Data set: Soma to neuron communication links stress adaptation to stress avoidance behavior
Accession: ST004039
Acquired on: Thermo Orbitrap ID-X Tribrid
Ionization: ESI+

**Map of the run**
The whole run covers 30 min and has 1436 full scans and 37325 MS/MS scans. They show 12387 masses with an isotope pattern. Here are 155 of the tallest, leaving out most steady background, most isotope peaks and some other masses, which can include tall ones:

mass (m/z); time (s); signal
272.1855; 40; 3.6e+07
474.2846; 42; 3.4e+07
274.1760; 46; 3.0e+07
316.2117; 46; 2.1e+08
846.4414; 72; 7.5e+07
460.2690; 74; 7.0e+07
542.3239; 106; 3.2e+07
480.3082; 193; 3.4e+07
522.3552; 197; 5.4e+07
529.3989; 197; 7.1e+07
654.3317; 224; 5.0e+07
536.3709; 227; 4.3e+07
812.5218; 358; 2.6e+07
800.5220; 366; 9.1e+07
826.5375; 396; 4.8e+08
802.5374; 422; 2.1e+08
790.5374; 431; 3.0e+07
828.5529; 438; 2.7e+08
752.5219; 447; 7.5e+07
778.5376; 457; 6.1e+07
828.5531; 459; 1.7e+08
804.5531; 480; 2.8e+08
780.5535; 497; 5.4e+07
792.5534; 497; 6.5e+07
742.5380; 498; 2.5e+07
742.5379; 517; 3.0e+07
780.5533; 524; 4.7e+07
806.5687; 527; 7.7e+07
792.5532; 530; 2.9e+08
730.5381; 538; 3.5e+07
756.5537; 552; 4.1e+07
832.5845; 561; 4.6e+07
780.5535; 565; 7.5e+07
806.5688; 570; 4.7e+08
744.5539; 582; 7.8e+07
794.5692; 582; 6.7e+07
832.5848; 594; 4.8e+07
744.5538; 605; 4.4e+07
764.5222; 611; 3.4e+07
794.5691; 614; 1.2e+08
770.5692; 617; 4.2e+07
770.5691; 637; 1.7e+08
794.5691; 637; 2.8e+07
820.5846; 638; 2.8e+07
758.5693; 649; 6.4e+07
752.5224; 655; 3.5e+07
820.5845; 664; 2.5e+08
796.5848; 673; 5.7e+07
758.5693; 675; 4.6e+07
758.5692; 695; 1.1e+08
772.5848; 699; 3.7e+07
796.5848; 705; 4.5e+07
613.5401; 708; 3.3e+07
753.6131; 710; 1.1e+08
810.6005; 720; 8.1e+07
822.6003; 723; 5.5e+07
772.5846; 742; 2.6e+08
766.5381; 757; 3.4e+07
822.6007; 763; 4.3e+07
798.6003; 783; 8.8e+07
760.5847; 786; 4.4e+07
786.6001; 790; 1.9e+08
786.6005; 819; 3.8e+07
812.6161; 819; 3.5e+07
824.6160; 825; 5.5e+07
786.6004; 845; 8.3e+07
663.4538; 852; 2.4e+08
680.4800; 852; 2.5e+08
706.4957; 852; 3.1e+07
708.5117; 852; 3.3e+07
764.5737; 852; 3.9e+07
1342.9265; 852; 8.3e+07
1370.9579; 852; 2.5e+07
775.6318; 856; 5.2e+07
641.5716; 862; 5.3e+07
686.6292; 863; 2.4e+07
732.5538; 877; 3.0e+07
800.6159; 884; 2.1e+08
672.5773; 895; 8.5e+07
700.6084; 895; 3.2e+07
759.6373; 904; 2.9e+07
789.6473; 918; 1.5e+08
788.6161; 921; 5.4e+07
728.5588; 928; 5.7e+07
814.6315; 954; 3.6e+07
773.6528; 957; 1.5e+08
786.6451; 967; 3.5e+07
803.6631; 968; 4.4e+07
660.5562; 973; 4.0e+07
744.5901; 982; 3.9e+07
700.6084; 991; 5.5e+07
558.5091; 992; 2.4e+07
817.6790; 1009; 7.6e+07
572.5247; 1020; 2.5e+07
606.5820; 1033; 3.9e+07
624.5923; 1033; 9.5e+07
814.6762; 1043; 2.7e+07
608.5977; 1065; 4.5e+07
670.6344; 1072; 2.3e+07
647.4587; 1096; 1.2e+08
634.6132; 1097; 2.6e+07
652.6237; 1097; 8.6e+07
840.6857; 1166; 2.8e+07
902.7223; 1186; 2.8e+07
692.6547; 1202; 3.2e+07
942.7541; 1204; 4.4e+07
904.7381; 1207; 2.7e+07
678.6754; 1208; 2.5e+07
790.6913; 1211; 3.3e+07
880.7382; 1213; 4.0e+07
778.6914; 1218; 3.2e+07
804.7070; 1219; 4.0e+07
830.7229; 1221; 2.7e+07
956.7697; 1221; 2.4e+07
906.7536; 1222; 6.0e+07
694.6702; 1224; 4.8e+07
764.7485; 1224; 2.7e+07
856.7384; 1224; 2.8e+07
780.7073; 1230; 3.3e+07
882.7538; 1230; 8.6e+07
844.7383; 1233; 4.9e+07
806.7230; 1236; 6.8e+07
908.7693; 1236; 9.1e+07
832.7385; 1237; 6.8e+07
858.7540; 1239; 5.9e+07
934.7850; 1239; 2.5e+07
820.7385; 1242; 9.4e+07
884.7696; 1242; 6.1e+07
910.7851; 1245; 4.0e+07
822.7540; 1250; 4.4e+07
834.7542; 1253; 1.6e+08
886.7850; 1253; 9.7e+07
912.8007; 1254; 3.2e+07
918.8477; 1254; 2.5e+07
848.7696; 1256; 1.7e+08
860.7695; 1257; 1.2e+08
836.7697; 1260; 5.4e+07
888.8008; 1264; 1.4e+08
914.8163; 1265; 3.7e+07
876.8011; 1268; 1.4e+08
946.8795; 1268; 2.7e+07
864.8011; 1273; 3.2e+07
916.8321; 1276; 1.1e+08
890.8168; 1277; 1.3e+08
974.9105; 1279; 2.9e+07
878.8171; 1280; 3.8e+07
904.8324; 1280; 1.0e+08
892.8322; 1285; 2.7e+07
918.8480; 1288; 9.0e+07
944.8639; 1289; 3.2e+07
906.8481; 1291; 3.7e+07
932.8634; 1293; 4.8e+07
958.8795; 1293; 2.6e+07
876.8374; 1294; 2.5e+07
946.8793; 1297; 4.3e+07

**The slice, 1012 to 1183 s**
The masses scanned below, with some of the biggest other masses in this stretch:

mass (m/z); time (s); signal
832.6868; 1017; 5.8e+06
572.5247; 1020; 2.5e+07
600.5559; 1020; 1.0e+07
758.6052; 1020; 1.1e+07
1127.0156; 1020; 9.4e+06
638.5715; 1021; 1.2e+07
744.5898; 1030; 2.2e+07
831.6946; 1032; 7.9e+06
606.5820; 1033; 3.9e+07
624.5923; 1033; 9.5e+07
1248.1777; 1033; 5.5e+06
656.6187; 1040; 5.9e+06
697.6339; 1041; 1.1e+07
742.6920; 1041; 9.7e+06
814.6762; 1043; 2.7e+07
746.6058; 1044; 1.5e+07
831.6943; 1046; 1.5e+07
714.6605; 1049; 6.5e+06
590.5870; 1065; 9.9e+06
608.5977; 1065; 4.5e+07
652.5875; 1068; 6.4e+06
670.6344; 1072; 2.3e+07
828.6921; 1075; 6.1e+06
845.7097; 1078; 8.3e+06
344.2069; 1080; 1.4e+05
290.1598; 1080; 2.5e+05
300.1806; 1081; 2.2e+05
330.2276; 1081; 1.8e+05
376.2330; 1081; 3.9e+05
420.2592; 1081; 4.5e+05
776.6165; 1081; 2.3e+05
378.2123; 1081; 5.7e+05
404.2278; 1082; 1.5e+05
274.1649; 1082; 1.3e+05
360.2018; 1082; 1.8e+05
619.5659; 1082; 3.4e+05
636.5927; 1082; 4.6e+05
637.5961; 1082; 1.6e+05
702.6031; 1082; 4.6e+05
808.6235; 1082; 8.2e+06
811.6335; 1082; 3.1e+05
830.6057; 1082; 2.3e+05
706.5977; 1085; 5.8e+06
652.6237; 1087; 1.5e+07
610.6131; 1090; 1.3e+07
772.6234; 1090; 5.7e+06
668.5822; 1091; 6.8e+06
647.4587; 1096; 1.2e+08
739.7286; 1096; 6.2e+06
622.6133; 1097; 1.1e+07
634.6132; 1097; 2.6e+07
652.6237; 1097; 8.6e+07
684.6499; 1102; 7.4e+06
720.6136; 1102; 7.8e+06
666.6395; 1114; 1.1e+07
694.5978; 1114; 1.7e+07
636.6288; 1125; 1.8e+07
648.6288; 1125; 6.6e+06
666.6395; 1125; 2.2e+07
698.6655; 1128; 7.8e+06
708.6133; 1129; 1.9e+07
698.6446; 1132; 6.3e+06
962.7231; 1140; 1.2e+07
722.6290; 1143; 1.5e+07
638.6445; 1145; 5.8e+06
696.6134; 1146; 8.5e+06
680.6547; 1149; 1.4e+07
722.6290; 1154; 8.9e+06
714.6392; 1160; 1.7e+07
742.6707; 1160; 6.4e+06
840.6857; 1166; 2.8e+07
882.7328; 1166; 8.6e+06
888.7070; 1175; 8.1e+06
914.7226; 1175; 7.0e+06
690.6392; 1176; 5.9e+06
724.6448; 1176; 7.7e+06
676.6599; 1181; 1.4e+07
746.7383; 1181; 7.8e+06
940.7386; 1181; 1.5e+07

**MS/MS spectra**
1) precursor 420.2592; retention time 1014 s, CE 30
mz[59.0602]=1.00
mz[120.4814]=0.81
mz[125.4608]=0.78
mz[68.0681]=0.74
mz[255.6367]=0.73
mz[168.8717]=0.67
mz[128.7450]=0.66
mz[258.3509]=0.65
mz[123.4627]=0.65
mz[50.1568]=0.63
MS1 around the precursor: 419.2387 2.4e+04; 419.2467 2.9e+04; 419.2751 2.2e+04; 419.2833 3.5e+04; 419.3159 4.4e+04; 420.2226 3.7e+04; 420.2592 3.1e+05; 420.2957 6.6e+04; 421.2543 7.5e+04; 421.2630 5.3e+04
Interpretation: Ion formula probably C20H38NO8+. This scan alone may not settle the call. Much of the strong signal is not assigned to this ion.

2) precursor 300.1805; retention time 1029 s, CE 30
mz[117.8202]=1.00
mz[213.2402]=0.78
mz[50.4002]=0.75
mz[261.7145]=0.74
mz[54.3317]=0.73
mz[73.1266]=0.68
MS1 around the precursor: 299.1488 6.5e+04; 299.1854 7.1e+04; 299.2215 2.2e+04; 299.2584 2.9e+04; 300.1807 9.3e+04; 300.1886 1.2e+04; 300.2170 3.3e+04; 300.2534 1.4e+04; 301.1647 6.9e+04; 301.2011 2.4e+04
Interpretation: Ion formula probably C15H26NO5+. Another ion of the same compound would help confirm this. Much of the strong signal is not assigned to this ion.

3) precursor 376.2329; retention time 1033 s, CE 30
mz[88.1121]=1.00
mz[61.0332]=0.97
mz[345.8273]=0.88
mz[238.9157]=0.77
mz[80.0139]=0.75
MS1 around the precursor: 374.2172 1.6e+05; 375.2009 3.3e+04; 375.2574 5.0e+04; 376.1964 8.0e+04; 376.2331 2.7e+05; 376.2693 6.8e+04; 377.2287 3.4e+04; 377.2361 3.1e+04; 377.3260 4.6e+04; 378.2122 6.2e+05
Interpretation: Ion formula probably C18H34NO7+. This scan alone may not settle the call. Much of the strong signal is not assigned to this ion.

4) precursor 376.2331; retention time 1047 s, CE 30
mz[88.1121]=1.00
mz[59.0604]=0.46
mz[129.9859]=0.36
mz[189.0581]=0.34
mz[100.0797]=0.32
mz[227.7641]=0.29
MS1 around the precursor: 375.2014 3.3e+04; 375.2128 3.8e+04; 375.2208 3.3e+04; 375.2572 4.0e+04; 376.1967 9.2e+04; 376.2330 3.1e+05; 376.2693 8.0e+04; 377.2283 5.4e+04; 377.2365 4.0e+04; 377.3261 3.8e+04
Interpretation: Ion formula probably C18H34NO7+. This scan alone may not settle the call. Much of the strong signal is not assigned to this ion.

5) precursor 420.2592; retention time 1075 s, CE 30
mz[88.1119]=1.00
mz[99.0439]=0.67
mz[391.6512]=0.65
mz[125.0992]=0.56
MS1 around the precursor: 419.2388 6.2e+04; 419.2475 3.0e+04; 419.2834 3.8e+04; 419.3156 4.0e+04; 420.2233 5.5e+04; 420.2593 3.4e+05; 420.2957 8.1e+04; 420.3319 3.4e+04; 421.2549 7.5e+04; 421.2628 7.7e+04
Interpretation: Ion formula probably C20H38NO8+. This scan alone may not settle the call. Confidence 0.88.
Peak assignments:
- 99.0439 C5H7O2+
- 88.1119 C5H14N+

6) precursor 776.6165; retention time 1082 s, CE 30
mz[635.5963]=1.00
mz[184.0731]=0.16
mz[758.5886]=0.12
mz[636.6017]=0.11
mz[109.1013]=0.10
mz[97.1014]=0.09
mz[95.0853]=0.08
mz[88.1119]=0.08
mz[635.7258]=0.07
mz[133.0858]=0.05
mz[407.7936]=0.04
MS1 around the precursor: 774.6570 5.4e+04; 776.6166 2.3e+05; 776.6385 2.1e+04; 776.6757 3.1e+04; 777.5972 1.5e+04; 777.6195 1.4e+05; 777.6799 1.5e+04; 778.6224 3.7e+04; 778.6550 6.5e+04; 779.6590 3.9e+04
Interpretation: Ion formula C43H87NO8P+; adduct and structure open. Confidence 0.98. Class: Glycerophospholipids.
Peak assignments:
- 635.5963 C41H79O4+
- 184.0731 C5H15NO4P+
- 109.1013 C8H13+
- 97.1014 C7H13+
- 95.0853 C7H11+
- 88.1119 C5H14N+

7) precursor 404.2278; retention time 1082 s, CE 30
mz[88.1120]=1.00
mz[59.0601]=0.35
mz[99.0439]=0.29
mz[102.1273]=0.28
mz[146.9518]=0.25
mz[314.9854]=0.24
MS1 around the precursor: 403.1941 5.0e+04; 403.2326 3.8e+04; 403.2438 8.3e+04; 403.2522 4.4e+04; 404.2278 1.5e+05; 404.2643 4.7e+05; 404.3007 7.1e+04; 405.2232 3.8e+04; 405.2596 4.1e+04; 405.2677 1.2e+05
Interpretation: Low-mass fragments fit 102.1273 C6H16N+, 99.0439 C5H7O2+, 88.1120 C5H14N+, 59.0601 C2H7N2+. The spectrum may be mixed.

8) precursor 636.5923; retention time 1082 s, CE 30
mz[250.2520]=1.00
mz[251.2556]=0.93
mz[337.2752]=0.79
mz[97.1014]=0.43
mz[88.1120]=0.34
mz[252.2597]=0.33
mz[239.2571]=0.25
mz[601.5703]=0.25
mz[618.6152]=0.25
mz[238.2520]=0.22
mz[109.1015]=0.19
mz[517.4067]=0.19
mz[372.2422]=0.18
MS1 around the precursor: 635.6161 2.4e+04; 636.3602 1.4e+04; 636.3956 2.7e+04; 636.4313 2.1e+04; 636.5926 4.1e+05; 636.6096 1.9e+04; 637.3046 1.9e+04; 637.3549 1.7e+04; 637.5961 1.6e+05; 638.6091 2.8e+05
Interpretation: C40H78NO4+; most likely C40H77NO4 as [M+H]+. No structure assigned.

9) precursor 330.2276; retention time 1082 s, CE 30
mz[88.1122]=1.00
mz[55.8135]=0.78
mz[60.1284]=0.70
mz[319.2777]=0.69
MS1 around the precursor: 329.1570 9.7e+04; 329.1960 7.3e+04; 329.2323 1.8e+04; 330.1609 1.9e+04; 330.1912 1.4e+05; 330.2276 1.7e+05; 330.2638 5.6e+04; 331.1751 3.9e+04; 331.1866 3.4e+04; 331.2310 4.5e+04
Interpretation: Ion formula probably C17H32NO5+. This scan alone may not settle the call. Much of the strong signal is not assigned to this ion. The spectrum may be mixed.

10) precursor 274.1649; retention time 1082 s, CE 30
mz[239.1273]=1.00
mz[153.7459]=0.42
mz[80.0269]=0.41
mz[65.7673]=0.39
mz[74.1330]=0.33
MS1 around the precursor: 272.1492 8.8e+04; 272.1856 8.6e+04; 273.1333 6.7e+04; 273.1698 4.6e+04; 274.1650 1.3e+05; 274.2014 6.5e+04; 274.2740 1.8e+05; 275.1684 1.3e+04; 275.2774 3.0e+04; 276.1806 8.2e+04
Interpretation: Ion formula C13H24NO5+; adduct and structure open. This scan alone may not settle the call. The spectrum may be mixed.

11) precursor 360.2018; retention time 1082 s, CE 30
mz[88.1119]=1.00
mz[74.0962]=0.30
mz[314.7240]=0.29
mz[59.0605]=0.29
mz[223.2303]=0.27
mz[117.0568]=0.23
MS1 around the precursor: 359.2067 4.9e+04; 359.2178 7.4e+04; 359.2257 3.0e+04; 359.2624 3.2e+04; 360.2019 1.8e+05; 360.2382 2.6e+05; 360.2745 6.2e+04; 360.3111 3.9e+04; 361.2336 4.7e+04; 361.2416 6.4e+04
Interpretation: Ion formula C17H30NO7+; adduct and structure open. Another ion of the same compound would help confirm this. Confidence 0.93.
Peak assignments:
- 117.0568 C8H7N+•
- 88.1119 C5H14N+
- 74.0962 C4H12N+

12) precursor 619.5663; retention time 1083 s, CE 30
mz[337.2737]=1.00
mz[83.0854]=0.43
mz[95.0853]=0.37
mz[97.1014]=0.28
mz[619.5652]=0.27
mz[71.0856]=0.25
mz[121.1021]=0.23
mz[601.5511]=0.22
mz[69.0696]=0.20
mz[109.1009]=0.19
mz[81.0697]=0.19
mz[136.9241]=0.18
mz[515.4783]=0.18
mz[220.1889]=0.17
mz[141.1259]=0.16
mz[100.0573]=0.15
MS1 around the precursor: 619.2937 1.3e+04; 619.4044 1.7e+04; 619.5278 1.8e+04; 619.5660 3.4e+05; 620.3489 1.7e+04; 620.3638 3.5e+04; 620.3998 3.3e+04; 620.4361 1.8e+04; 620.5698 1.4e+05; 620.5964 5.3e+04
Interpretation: Ion formula probably C40H75O4+. This scan alone may not settle the call. Confidence 0.77.
Peak assignments:
- 619.5652 precursor
- 337.2737 C21H37O3+
- 109.1009 C8H13+
- 97.1014 C7H13+
- 95.0853 C7H11+
- 83.0854 C6H11+
- 81.0697 C6H9+
- 71.0856 C5H11+
- 69.0696 C5H9+

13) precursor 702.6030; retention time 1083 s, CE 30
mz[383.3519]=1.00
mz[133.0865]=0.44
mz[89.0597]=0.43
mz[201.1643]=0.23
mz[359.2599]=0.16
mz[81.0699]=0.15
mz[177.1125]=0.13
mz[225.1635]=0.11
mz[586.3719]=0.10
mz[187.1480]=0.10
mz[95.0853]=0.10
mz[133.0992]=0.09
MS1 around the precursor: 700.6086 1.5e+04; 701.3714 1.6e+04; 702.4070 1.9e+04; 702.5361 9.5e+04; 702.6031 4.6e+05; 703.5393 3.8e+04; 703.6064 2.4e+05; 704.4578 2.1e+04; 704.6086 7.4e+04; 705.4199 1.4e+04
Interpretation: Ion formula probably C44H80NO5+.
Peak assignments:
- 383.3519 C24H47O3+
- 359.2599 C26H33N+•
- 225.1635 C17H21+
- 201.1643 C15H21+
- 187.1480 C14H19+
- 95.0853 C7H11+
- 81.0699 C6H9+

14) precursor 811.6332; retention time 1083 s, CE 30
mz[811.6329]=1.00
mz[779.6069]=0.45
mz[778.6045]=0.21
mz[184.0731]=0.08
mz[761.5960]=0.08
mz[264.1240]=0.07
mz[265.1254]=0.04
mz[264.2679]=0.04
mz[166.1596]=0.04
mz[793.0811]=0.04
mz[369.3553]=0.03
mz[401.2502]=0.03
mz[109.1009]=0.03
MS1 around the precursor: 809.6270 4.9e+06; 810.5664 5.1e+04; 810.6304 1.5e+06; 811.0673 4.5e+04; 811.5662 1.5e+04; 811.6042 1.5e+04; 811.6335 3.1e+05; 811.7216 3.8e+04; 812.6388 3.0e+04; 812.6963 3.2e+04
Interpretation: Losses from the precursor: CH4O to 779.6069. Low-mass fragments fit 109.1009 C8H13+.

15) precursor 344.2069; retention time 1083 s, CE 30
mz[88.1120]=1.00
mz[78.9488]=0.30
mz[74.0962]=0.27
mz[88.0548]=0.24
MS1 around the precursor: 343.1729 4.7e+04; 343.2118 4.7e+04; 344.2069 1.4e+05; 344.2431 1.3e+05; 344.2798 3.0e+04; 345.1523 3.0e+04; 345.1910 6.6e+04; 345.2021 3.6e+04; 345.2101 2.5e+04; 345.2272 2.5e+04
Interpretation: Ion formula probably C17H30NO6+. Another ion of the same compound would help confirm this. Confidence 0.67. The spectrum may be mixed.
Peak assignments:
- 88.1120 C5H14N+
- 74.0962 C4H12N+

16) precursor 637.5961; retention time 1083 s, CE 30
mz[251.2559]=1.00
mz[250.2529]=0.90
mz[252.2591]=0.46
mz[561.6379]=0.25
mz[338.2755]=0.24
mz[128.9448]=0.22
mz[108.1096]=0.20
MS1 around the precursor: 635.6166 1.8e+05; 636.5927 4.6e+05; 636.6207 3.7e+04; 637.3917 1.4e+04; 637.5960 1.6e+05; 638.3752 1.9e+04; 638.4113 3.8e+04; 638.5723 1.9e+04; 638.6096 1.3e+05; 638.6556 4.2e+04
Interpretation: Ion formula C40H78NO4+; adduct and structure open. What was isolated is the M+1 isotope of that ion.

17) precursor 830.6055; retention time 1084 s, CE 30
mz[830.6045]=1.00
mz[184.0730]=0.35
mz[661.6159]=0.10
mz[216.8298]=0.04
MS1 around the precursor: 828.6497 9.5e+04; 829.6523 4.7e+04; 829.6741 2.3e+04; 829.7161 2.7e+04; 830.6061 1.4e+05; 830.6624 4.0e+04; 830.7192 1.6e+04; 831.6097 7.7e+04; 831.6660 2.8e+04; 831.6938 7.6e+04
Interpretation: Ion formula probably C49H85NO7P+.
Peak assignments:
- 830.6045 precursor
- 661.6159 C46H79NO+•
- 184.0730 C5H15NO4P+

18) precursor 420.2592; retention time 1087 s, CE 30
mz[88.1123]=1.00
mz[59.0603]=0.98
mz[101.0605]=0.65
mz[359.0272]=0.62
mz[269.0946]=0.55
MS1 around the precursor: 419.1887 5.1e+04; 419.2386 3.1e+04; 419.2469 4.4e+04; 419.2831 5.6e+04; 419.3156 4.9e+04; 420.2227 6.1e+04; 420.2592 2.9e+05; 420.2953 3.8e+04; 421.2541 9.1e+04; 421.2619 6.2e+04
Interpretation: Ion formula probably C20H38NO8+. This scan alone may not settle the call. Much of the strong signal is not assigned to this ion.

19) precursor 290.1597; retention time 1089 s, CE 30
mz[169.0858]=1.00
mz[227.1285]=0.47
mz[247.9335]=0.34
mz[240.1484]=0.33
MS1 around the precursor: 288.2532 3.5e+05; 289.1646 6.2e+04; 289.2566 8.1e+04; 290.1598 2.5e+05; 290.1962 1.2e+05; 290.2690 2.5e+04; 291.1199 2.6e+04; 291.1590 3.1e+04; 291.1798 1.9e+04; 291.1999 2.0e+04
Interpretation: Ion formula probably C13H24NO6+.

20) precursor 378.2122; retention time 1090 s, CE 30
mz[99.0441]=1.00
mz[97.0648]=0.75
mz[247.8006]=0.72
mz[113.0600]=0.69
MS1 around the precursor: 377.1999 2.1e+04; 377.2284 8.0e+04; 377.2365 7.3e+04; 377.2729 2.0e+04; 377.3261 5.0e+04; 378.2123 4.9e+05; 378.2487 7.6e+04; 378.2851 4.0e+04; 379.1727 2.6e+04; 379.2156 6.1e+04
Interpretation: Ion formula probably C17H32NO8+. Confidence 0.54.
Peak assignments:
- 113.0600 C6H9O2+
- 99.0441 C5H7O2+
- 97.0648 C6H9O+

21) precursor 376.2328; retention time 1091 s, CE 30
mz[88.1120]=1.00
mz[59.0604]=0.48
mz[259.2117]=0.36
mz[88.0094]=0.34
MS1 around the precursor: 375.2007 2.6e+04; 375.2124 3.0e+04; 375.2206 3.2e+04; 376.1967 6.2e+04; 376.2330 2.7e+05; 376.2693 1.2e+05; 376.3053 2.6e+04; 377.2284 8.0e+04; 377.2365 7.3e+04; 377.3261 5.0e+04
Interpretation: Ion formula probably C18H34NO7+. Another ion of the same compound would help confirm this.

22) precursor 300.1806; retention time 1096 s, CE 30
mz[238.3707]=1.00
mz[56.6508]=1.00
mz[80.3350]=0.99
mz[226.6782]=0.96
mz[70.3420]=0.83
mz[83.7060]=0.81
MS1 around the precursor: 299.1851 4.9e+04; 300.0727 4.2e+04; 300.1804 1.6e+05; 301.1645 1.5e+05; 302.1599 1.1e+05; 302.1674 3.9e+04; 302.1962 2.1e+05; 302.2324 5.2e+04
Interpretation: Ion formula C15H26NO5+; adduct and structure open. This scan alone may not settle the call. Much of the strong signal is not assigned to this ion.

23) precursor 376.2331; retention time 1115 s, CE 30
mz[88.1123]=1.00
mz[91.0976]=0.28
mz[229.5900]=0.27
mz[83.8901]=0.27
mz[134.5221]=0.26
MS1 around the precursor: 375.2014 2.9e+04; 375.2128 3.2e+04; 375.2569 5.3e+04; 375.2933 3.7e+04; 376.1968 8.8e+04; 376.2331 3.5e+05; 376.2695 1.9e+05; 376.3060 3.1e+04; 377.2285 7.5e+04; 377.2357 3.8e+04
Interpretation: Ion formula probably C18H34NO7+. This scan alone may not settle the call. Much of the strong signal is not assigned to this ion.

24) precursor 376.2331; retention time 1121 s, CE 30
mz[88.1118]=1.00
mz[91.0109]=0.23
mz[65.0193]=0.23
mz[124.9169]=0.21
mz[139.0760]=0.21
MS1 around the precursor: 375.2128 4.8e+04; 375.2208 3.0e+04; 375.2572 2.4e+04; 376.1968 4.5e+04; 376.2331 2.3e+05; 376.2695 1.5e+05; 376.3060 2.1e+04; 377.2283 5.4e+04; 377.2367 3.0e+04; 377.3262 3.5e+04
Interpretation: Ion formula probably C18H34NO7+. This scan alone may not settle the call. Confidence 0.83.
Peak assignments:
- 139.0760 C8H11O2+
- 88.1118 C5H14N+

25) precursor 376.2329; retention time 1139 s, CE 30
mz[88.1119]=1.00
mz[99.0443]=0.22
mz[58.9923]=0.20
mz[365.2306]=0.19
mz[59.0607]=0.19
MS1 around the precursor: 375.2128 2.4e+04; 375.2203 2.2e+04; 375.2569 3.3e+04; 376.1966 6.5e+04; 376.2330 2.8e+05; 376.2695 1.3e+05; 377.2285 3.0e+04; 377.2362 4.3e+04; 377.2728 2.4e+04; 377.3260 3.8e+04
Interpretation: Ion formula probably C18H34NO7+. Another ion of the same compound would help confirm this. Confidence 0.71.
Peak assignments:
- 99.0443 C5H7O2+
- 88.1119 C5H14N+

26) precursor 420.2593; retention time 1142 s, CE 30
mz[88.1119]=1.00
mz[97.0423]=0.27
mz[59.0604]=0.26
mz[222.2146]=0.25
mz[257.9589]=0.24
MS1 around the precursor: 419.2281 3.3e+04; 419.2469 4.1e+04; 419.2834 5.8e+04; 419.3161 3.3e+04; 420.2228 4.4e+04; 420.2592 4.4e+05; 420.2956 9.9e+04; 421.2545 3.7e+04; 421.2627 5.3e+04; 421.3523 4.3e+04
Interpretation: Ion formula probably C20H38NO8+. This scan alone may not settle the call. Much of the strong signal is not assigned to this ion.

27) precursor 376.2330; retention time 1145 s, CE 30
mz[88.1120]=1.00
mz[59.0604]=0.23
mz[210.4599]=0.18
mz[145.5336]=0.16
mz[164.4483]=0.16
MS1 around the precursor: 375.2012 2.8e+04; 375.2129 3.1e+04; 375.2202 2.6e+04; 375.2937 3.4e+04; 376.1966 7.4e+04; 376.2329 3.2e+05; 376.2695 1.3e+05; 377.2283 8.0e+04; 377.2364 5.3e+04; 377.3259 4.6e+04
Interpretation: Ion formula probably C18H34NO7+. This scan alone may not settle the call. Confidence 0.85.
Peak assignments:
- 88.1120 C5H14N+

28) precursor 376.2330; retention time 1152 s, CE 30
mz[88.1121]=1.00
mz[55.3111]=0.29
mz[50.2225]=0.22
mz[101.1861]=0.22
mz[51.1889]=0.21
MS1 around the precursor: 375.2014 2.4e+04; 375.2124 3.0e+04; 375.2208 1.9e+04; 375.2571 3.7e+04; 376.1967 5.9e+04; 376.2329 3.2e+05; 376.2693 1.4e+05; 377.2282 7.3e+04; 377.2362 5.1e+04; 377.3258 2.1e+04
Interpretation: Ion formula probably C18H34NO7+. This scan alone may not settle the call. Confidence 0.85.
Peak assignments:
- 88.1121 C5H14N+

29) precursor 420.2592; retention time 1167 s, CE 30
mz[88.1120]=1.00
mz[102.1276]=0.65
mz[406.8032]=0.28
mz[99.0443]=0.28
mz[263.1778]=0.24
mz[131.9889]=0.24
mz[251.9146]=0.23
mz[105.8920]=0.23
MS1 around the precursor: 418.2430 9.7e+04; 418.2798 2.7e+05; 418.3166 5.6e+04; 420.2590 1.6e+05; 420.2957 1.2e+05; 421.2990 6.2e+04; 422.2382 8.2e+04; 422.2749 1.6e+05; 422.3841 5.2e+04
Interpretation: Ion formula probably C20H38NO8+. Confidence 0.58.
Peak assignments:
- 102.1276 C6H16N+
- 99.0443 C5H7O2+
- 88.1120 C5H14N+

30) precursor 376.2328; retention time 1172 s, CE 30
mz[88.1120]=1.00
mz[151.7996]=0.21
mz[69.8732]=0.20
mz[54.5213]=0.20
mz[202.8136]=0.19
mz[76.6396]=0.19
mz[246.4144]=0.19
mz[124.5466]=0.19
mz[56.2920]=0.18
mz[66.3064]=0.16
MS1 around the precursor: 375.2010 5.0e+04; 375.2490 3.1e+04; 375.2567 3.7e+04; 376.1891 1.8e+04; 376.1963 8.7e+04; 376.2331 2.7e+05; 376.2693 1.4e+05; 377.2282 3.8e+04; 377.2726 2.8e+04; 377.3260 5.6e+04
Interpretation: Ion formula probably C18H34NO7+. This scan alone may not settle the call. Much of the strong signal is not assigned to this ion.

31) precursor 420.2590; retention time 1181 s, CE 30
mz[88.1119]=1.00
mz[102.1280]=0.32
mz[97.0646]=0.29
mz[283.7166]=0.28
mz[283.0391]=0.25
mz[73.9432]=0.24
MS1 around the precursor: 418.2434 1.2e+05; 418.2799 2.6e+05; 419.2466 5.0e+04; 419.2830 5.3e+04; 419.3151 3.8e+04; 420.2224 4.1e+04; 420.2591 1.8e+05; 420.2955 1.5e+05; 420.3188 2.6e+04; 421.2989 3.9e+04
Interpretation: Ion formula probably C20H38NO8+. This scan alone may not settle the call. Confidence 0.80. The spectrum may be mixed.
Peak assignments:
- 102.1280 C6H16N+
- 97.0646 C6H9O+
- 88.1119 C5H14N+

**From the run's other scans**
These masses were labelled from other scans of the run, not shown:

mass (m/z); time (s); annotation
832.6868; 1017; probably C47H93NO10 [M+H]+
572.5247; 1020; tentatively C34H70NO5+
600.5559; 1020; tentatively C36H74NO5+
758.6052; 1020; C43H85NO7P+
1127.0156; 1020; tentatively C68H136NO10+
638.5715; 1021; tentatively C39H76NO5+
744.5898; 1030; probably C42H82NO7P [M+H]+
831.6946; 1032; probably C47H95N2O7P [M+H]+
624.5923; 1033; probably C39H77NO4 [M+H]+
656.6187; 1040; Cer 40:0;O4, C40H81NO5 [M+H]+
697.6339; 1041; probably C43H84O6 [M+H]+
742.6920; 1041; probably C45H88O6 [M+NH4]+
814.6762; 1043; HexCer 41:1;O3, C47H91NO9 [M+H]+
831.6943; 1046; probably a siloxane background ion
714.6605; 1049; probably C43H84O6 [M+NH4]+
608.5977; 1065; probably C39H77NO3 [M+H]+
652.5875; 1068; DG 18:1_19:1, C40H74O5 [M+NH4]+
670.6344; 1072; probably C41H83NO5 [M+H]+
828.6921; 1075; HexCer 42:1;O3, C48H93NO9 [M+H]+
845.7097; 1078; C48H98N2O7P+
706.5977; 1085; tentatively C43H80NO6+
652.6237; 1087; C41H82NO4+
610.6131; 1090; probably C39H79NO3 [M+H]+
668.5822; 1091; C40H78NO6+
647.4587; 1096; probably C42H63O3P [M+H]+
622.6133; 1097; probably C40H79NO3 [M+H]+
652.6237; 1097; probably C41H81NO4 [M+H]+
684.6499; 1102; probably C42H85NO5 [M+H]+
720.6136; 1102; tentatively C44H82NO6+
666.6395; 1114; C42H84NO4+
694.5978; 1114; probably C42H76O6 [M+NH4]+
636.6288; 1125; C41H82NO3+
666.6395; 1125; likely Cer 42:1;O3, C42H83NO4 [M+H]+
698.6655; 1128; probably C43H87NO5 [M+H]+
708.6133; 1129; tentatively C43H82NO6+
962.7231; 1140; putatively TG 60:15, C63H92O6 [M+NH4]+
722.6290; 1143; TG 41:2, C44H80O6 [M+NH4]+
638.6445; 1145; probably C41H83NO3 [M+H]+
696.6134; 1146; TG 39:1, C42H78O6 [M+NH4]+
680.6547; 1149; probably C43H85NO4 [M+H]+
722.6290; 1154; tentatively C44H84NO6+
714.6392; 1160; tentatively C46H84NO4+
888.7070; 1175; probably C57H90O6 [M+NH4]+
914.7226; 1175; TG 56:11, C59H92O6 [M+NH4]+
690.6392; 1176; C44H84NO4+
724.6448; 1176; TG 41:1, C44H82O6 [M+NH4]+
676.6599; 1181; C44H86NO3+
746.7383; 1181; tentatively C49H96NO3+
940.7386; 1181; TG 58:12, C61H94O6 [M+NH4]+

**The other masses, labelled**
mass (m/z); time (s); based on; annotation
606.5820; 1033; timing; probably [M+H-H2O]+ of the molecule that gives 624.5923 (C39H77NO4)
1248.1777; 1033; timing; probably [2M+H]+ of the molecule that gives 624.5923 (C39H77NO4)
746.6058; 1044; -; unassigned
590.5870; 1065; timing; probably [M+H-H2O]+ of the molecule that gives 608.5977 (C39H77NO3)
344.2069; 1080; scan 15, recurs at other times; tentatively C17H30NO6+ (the spectrum may be mixed) (perhaps background, or a peak's tail)
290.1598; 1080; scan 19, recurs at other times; tentatively C13H24NO6+ (perhaps background, or a peak's tail)
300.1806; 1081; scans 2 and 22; tentatively C15H26NO5+ (the spectrum may be mixed)
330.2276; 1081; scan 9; tentatively C17H32NO5+ (the spectrum may be mixed)
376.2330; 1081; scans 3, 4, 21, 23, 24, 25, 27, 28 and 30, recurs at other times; tentatively C18H34NO7+ (the spectrum may be mixed) (perhaps background, or a peak's tail)
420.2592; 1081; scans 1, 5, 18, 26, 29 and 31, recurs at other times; tentatively C20H38NO8+ (the spectrum may be mixed) (perhaps background, or a peak's tail)
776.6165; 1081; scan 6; C43H87NO8P+
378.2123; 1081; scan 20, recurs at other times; tentatively C17H32NO8+ (perhaps background, or a peak's tail)
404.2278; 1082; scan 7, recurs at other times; unassigned (perhaps background, or a peak's tail)
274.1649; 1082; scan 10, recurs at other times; probably C13H24NO5+ (the spectrum may be mixed) (perhaps background, or a peak's tail)
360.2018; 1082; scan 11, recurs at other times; probably C17H30NO7+ (perhaps background, or a peak's tail)
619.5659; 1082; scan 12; tentatively C40H75O4+
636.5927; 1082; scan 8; probably C40H77NO4 [M+H]+
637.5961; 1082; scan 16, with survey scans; probably an isotope peak of 636.5927
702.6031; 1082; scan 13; tentatively C44H80NO5+
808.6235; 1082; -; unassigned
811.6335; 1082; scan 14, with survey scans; probably an isotope peak of 808.6235
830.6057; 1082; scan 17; tentatively C49H85NO7P+
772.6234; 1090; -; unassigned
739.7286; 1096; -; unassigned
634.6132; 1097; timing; probably [M+H-H2O]+ of the molecule that gives 652.6237 (C41H81NO4)
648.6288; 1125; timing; probably [M+H-H2O]+ of the molecule that gives 666.6395 (likely Cer 42:1;O3)
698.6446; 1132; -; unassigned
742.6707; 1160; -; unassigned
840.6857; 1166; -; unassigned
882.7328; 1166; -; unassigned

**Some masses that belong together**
- At 1033 s, 3 masses probably come from one molecule, C39H77NO4: 624.5923 [M+H]+, 606.5820 [M+H-H2O]+ and 1248.1777 [2M+H]+.
- At 1065 s, 2 masses probably come from one molecule, C39H77NO3: 608.5977 [M+H]+ and 590.5870 [M+H-H2O]+.
- At 1097 s, 2 masses probably come from one molecule, C41H81NO4: 652.6237 [M+H]+ and 634.6132 [M+H-H2O]+.
- At 1125 s, 2 masses probably come from one molecule, likely Cer 42:1;O3 (C42H83NO4): 666.6395 [M+H]+ and 648.6288 [M+H-H2O]+.